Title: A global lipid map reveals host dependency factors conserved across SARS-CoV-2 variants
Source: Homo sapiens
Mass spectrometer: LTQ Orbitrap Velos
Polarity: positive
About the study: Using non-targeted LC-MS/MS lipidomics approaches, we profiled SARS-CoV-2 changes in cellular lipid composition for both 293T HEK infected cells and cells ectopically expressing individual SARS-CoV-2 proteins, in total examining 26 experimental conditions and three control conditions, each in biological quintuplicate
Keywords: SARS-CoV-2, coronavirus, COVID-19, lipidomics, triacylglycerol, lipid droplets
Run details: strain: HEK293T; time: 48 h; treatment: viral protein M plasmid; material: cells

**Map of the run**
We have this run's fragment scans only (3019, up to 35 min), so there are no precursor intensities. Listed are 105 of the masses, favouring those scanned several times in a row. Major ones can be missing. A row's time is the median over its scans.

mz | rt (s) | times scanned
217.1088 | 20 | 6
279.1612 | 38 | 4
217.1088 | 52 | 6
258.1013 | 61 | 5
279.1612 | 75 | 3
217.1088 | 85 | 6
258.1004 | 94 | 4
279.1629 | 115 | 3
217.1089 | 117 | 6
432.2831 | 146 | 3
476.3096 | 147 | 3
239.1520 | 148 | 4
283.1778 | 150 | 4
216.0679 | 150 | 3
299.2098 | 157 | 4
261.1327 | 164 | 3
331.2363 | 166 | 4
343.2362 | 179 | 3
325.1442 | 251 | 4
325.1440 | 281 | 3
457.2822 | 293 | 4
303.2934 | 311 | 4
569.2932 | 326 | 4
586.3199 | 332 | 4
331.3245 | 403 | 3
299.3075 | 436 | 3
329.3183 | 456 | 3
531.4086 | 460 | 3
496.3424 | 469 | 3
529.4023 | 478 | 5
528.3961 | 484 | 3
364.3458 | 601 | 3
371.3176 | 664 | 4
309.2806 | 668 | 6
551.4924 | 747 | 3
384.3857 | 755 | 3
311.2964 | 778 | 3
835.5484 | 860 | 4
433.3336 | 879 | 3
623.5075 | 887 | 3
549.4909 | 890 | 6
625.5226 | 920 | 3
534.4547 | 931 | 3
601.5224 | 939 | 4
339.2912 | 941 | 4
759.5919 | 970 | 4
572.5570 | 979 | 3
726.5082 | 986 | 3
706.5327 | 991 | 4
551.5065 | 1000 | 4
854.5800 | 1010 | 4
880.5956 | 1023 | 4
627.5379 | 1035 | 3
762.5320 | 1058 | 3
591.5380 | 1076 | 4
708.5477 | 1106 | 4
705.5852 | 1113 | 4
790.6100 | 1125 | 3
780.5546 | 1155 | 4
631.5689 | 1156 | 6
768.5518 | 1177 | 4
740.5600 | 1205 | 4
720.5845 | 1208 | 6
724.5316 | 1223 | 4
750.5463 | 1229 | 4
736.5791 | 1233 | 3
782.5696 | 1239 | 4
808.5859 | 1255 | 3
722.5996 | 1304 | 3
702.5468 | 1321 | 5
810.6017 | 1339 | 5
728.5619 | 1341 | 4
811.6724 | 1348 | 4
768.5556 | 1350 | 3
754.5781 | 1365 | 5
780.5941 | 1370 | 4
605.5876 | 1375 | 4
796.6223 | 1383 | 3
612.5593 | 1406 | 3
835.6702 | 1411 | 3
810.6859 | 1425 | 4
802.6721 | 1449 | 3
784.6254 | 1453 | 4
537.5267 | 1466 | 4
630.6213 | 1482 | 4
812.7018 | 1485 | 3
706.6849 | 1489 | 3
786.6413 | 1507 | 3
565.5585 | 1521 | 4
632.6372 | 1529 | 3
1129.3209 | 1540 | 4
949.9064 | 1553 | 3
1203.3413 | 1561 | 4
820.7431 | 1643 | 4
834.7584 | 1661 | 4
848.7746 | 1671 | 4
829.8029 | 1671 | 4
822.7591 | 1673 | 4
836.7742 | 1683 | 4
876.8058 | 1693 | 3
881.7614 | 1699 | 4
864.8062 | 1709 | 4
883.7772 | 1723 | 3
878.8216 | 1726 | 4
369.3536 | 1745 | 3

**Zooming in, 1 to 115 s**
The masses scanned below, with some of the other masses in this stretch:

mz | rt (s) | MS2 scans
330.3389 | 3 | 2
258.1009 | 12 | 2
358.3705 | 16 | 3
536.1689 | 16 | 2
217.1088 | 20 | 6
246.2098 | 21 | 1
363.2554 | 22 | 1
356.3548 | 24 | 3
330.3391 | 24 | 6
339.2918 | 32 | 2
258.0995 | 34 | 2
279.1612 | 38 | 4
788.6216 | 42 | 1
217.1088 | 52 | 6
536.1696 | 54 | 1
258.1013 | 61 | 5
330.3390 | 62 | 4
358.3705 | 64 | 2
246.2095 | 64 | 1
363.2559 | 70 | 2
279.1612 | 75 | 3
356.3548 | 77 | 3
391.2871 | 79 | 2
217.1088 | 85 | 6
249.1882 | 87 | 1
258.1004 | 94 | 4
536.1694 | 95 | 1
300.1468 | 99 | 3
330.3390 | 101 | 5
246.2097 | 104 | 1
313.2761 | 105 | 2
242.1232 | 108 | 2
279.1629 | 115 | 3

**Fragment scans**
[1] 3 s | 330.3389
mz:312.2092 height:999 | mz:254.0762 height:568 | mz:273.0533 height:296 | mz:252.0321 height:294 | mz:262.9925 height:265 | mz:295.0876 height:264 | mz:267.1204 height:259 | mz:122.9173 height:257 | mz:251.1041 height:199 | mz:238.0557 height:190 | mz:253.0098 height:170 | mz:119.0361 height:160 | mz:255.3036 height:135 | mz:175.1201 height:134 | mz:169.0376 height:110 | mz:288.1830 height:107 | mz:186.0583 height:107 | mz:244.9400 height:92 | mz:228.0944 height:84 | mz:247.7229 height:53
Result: Tentative composition C20H44NO2+. This scan alone may not settle the call. Some main peaks are unassigned, so the spectrum may be mixed.

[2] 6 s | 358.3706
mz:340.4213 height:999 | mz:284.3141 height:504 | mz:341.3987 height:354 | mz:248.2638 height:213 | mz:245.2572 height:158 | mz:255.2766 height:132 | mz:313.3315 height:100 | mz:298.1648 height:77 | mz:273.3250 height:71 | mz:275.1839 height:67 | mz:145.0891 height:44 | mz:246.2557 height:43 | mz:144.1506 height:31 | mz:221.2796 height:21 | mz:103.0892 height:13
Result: Tentative composition C22H48NO2+. This scan alone may not settle the call. Some main peaks are unassigned, so the spectrum may be mixed.

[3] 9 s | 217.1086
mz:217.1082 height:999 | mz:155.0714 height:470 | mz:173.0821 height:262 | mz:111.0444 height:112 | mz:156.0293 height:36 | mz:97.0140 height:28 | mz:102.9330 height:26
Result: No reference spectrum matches. Formula candidates: C10H17O5+, score 0.55. The first would be C10H16O5 as [M+H]+. If C10H17O5+: fragments: 173.0821 C8H13O4+, 155.0714 C8H11O3+, 111.0444 C6H7O2+.

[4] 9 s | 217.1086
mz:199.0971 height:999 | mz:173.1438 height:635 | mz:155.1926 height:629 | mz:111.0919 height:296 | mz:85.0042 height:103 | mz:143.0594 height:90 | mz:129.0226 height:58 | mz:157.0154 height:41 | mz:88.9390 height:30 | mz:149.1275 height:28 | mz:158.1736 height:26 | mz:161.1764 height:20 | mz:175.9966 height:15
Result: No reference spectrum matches. No confident formula. Precursor loses H2O to 199.0971. By mass alone: 111.0919 C6H11N2+.

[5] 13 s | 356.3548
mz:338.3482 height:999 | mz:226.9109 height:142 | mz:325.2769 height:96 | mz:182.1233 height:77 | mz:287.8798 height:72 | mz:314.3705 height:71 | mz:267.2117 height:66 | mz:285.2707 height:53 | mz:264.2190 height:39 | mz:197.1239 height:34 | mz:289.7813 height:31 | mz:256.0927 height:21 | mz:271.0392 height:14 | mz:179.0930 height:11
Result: Tentative composition C22H46NO2+. This scan alone may not settle the call.

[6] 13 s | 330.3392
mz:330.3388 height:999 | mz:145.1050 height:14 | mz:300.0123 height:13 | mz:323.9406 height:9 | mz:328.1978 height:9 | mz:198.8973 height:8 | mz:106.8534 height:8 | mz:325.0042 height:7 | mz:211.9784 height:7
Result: The ion is C20H44NO2+. This scan alone may not settle the call.

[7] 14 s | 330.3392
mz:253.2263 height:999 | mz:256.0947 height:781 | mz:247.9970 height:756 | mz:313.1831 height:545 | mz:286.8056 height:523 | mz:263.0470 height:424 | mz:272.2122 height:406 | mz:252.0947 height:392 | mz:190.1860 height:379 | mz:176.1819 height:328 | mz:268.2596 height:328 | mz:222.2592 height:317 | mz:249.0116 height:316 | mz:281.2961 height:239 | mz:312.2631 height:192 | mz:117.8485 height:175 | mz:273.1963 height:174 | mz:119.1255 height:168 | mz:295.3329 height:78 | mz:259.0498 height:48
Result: Tentative composition C20H44NO2+. This scan alone may not settle the call. Some main peaks are unassigned, so the spectrum may be mixed.

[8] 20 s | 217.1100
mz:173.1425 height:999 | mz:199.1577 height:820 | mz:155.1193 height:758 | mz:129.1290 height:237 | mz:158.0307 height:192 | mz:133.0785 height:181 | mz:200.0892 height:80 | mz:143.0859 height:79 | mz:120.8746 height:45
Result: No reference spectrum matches. No confident formula. By mass alone: 155.1193 C8H15N2O+, 143.0859 C11H11+.

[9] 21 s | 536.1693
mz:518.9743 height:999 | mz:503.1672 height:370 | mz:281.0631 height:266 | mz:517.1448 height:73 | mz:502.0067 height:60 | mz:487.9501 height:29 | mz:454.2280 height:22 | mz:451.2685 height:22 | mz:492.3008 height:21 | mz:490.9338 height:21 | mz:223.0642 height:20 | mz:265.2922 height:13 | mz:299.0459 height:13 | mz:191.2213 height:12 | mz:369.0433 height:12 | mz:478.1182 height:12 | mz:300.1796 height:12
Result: Likely siloxane background ion. This scan alone may not settle the call. Confidence 0.86.

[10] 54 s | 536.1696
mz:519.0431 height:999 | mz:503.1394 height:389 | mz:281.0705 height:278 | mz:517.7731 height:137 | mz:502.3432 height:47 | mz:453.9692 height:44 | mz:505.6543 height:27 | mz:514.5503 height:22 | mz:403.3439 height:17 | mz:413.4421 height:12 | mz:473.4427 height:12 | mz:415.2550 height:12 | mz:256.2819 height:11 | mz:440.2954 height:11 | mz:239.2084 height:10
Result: Likely siloxane background ion. This scan alone may not settle the call. Confidence 0.86.

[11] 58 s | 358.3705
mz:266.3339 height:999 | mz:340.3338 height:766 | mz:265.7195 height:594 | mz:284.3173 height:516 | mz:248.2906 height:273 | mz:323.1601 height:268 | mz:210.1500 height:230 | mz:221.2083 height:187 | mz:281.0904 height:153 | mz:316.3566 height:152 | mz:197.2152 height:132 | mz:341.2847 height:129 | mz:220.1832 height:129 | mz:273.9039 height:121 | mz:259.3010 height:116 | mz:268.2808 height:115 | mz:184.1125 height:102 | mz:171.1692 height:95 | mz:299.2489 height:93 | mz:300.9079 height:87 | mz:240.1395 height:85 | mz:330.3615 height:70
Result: The ion is C22H48NO2+. This scan alone may not settle the call. Some main peaks are unassigned, so the spectrum may be mixed.

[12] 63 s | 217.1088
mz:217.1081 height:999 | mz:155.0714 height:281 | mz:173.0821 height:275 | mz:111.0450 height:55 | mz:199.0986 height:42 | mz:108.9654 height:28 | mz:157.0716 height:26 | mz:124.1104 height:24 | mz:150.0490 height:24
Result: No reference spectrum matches. Formula candidates: C10H17O5+, score 0.62. The first would be C10H16O5 as [M+H]+. If C10H17O5+: peaks explained: 199.0986 C10H15O4+, 173.0821 C8H13O4+, 155.0714 C8H11O3+, 111.0450 C6H7O2+. Precursor loses H2O to 199.0986.

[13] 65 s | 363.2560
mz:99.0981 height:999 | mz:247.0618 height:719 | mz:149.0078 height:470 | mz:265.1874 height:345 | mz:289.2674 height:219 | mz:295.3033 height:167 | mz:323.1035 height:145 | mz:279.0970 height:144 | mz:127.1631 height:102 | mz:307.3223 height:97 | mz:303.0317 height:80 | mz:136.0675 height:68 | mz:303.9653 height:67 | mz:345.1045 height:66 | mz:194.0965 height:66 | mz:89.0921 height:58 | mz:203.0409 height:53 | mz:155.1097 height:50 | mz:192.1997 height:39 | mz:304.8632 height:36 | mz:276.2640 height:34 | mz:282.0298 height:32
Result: Tentative composition C22H35O4+. This scan alone may not settle the call. Some main peaks are unassigned, so the spectrum may be mixed.

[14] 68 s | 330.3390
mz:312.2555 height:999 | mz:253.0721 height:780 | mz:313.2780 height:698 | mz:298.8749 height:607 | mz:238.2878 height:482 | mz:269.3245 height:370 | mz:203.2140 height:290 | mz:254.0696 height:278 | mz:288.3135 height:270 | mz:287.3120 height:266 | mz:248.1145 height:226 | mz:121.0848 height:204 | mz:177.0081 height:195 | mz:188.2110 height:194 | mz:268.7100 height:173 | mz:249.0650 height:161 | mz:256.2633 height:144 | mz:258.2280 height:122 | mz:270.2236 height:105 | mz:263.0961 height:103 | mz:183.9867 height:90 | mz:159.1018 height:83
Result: Tentative composition C20H44NO2+. This scan alone may not settle the call. Some main peaks are unassigned, so the spectrum may be mixed.

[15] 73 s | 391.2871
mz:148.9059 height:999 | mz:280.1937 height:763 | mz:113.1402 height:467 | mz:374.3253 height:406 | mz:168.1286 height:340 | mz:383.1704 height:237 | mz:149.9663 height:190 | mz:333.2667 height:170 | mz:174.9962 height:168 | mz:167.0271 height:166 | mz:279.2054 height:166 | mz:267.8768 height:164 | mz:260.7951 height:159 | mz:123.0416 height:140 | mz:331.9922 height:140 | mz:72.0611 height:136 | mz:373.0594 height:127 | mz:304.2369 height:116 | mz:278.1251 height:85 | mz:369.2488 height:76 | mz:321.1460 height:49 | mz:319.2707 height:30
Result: Tentative composition C24H39O4+. This scan alone may not settle the call. Some main peaks are unassigned, so the spectrum may be mixed.

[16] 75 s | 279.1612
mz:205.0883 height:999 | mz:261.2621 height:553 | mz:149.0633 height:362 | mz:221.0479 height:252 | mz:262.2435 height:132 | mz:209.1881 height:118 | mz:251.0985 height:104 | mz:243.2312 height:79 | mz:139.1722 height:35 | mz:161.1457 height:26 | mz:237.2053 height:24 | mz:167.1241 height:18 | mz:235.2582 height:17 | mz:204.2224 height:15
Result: Tentative composition C16H23O4+. This scan alone may not settle the call. Some main peaks are unassigned, so the spectrum may be mixed.

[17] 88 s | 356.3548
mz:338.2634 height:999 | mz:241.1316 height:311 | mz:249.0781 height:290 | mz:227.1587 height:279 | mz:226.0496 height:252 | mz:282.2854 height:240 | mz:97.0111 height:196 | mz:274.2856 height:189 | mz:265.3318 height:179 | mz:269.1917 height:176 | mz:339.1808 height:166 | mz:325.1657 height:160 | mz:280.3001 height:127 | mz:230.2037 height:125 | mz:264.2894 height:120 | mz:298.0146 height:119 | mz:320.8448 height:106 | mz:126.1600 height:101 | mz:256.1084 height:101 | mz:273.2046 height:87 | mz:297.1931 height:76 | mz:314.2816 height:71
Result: Tentative composition C22H46NO2+. This scan alone may not settle the call. Some main peaks are unassigned, so the spectrum may be mixed.

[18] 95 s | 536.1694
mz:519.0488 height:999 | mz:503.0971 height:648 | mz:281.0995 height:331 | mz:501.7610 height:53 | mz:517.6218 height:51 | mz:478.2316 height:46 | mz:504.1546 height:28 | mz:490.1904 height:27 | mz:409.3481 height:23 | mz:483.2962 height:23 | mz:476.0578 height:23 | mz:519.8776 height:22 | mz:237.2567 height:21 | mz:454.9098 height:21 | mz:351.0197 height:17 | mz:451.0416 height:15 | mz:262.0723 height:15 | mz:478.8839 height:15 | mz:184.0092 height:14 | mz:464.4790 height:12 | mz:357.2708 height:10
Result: Likely siloxane background ion. This scan alone may not settle the call. Confidence 0.93.

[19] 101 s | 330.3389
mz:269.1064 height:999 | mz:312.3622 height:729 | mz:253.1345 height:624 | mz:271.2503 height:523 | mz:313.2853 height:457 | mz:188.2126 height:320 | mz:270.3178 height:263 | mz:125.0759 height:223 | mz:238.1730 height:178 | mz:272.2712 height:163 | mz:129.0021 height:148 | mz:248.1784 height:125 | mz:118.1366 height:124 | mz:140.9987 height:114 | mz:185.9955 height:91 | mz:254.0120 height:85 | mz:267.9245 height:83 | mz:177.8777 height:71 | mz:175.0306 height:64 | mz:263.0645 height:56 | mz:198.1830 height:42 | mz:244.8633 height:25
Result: The ion is C20H44NO2+. This scan alone may not settle the call. Some main peaks are unassigned, so the spectrum may be mixed.

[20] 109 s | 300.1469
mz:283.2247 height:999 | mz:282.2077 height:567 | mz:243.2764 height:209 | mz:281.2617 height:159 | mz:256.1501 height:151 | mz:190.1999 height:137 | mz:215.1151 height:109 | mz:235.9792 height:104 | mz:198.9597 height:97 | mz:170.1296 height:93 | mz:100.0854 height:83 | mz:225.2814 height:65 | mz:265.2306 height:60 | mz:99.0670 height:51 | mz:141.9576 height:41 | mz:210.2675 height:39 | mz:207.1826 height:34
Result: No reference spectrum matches. No confident formula. By mass alone: 170.1296 C8H16N3O+, 99.0670 C3H7N4+.

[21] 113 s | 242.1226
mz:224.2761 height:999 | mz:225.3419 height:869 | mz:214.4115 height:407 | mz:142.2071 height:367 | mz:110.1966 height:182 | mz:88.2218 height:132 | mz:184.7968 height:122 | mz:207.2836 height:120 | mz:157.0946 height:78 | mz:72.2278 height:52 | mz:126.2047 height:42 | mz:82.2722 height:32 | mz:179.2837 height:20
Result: Tentative composition C12H20NO2S+. This scan alone may not settle the call. Some main peaks are unassigned, so the spectrum may be mixed.

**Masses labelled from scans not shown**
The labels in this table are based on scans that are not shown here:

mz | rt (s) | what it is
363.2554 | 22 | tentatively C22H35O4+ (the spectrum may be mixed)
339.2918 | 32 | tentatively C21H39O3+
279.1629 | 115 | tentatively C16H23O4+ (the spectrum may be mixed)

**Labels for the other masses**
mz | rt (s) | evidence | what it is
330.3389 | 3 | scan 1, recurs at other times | tentatively C20H44NO2+ (the spectrum may be mixed) (perhaps background, or a peak's tail)
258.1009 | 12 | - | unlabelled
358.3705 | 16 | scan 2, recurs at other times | tentatively C22H48NO2+ (the spectrum may be mixed) (perhaps background, or a peak's tail)
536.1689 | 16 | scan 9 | probably a siloxane background ion
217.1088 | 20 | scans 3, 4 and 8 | unlabelled
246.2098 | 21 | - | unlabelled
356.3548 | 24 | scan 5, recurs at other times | tentatively C22H46NO2+ (perhaps background, or a peak's tail)
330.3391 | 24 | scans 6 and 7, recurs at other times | probably C20H44NO2+ (perhaps background, or a peak's tail)
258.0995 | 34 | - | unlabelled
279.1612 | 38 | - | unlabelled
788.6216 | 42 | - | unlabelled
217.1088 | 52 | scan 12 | unlabelled
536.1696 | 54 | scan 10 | probably a siloxane background ion
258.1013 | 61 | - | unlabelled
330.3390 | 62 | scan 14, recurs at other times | tentatively C20H44NO2+ (the spectrum may be mixed) (perhaps background, or a peak's tail)
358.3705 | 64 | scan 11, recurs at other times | probably C22H48NO2+ (the spectrum may be mixed) (perhaps background, or a peak's tail)
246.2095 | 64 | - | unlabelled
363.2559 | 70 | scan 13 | tentatively C22H35O4+ (the spectrum may be mixed)
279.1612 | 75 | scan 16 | tentatively C16H23O4+ (the spectrum may be mixed)
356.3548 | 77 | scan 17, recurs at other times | tentatively C22H46NO2+ (the spectrum may be mixed) (perhaps background, or a peak's tail)
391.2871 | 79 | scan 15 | tentatively C24H39O4+ (the spectrum may be mixed)
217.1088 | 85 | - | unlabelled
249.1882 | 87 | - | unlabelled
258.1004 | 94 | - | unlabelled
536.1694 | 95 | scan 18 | probably a siloxane background ion
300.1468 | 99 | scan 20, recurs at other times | unlabelled (perhaps background, or a peak's tail)
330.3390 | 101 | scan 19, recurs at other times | probably C20H44NO2+ (the spectrum may be mixed) (perhaps background, or a peak's tail)
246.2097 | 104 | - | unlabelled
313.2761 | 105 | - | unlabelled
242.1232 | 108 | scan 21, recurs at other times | tentatively C12H20NO2S+ (the spectrum may be mixed) (perhaps background, or a peak's tail)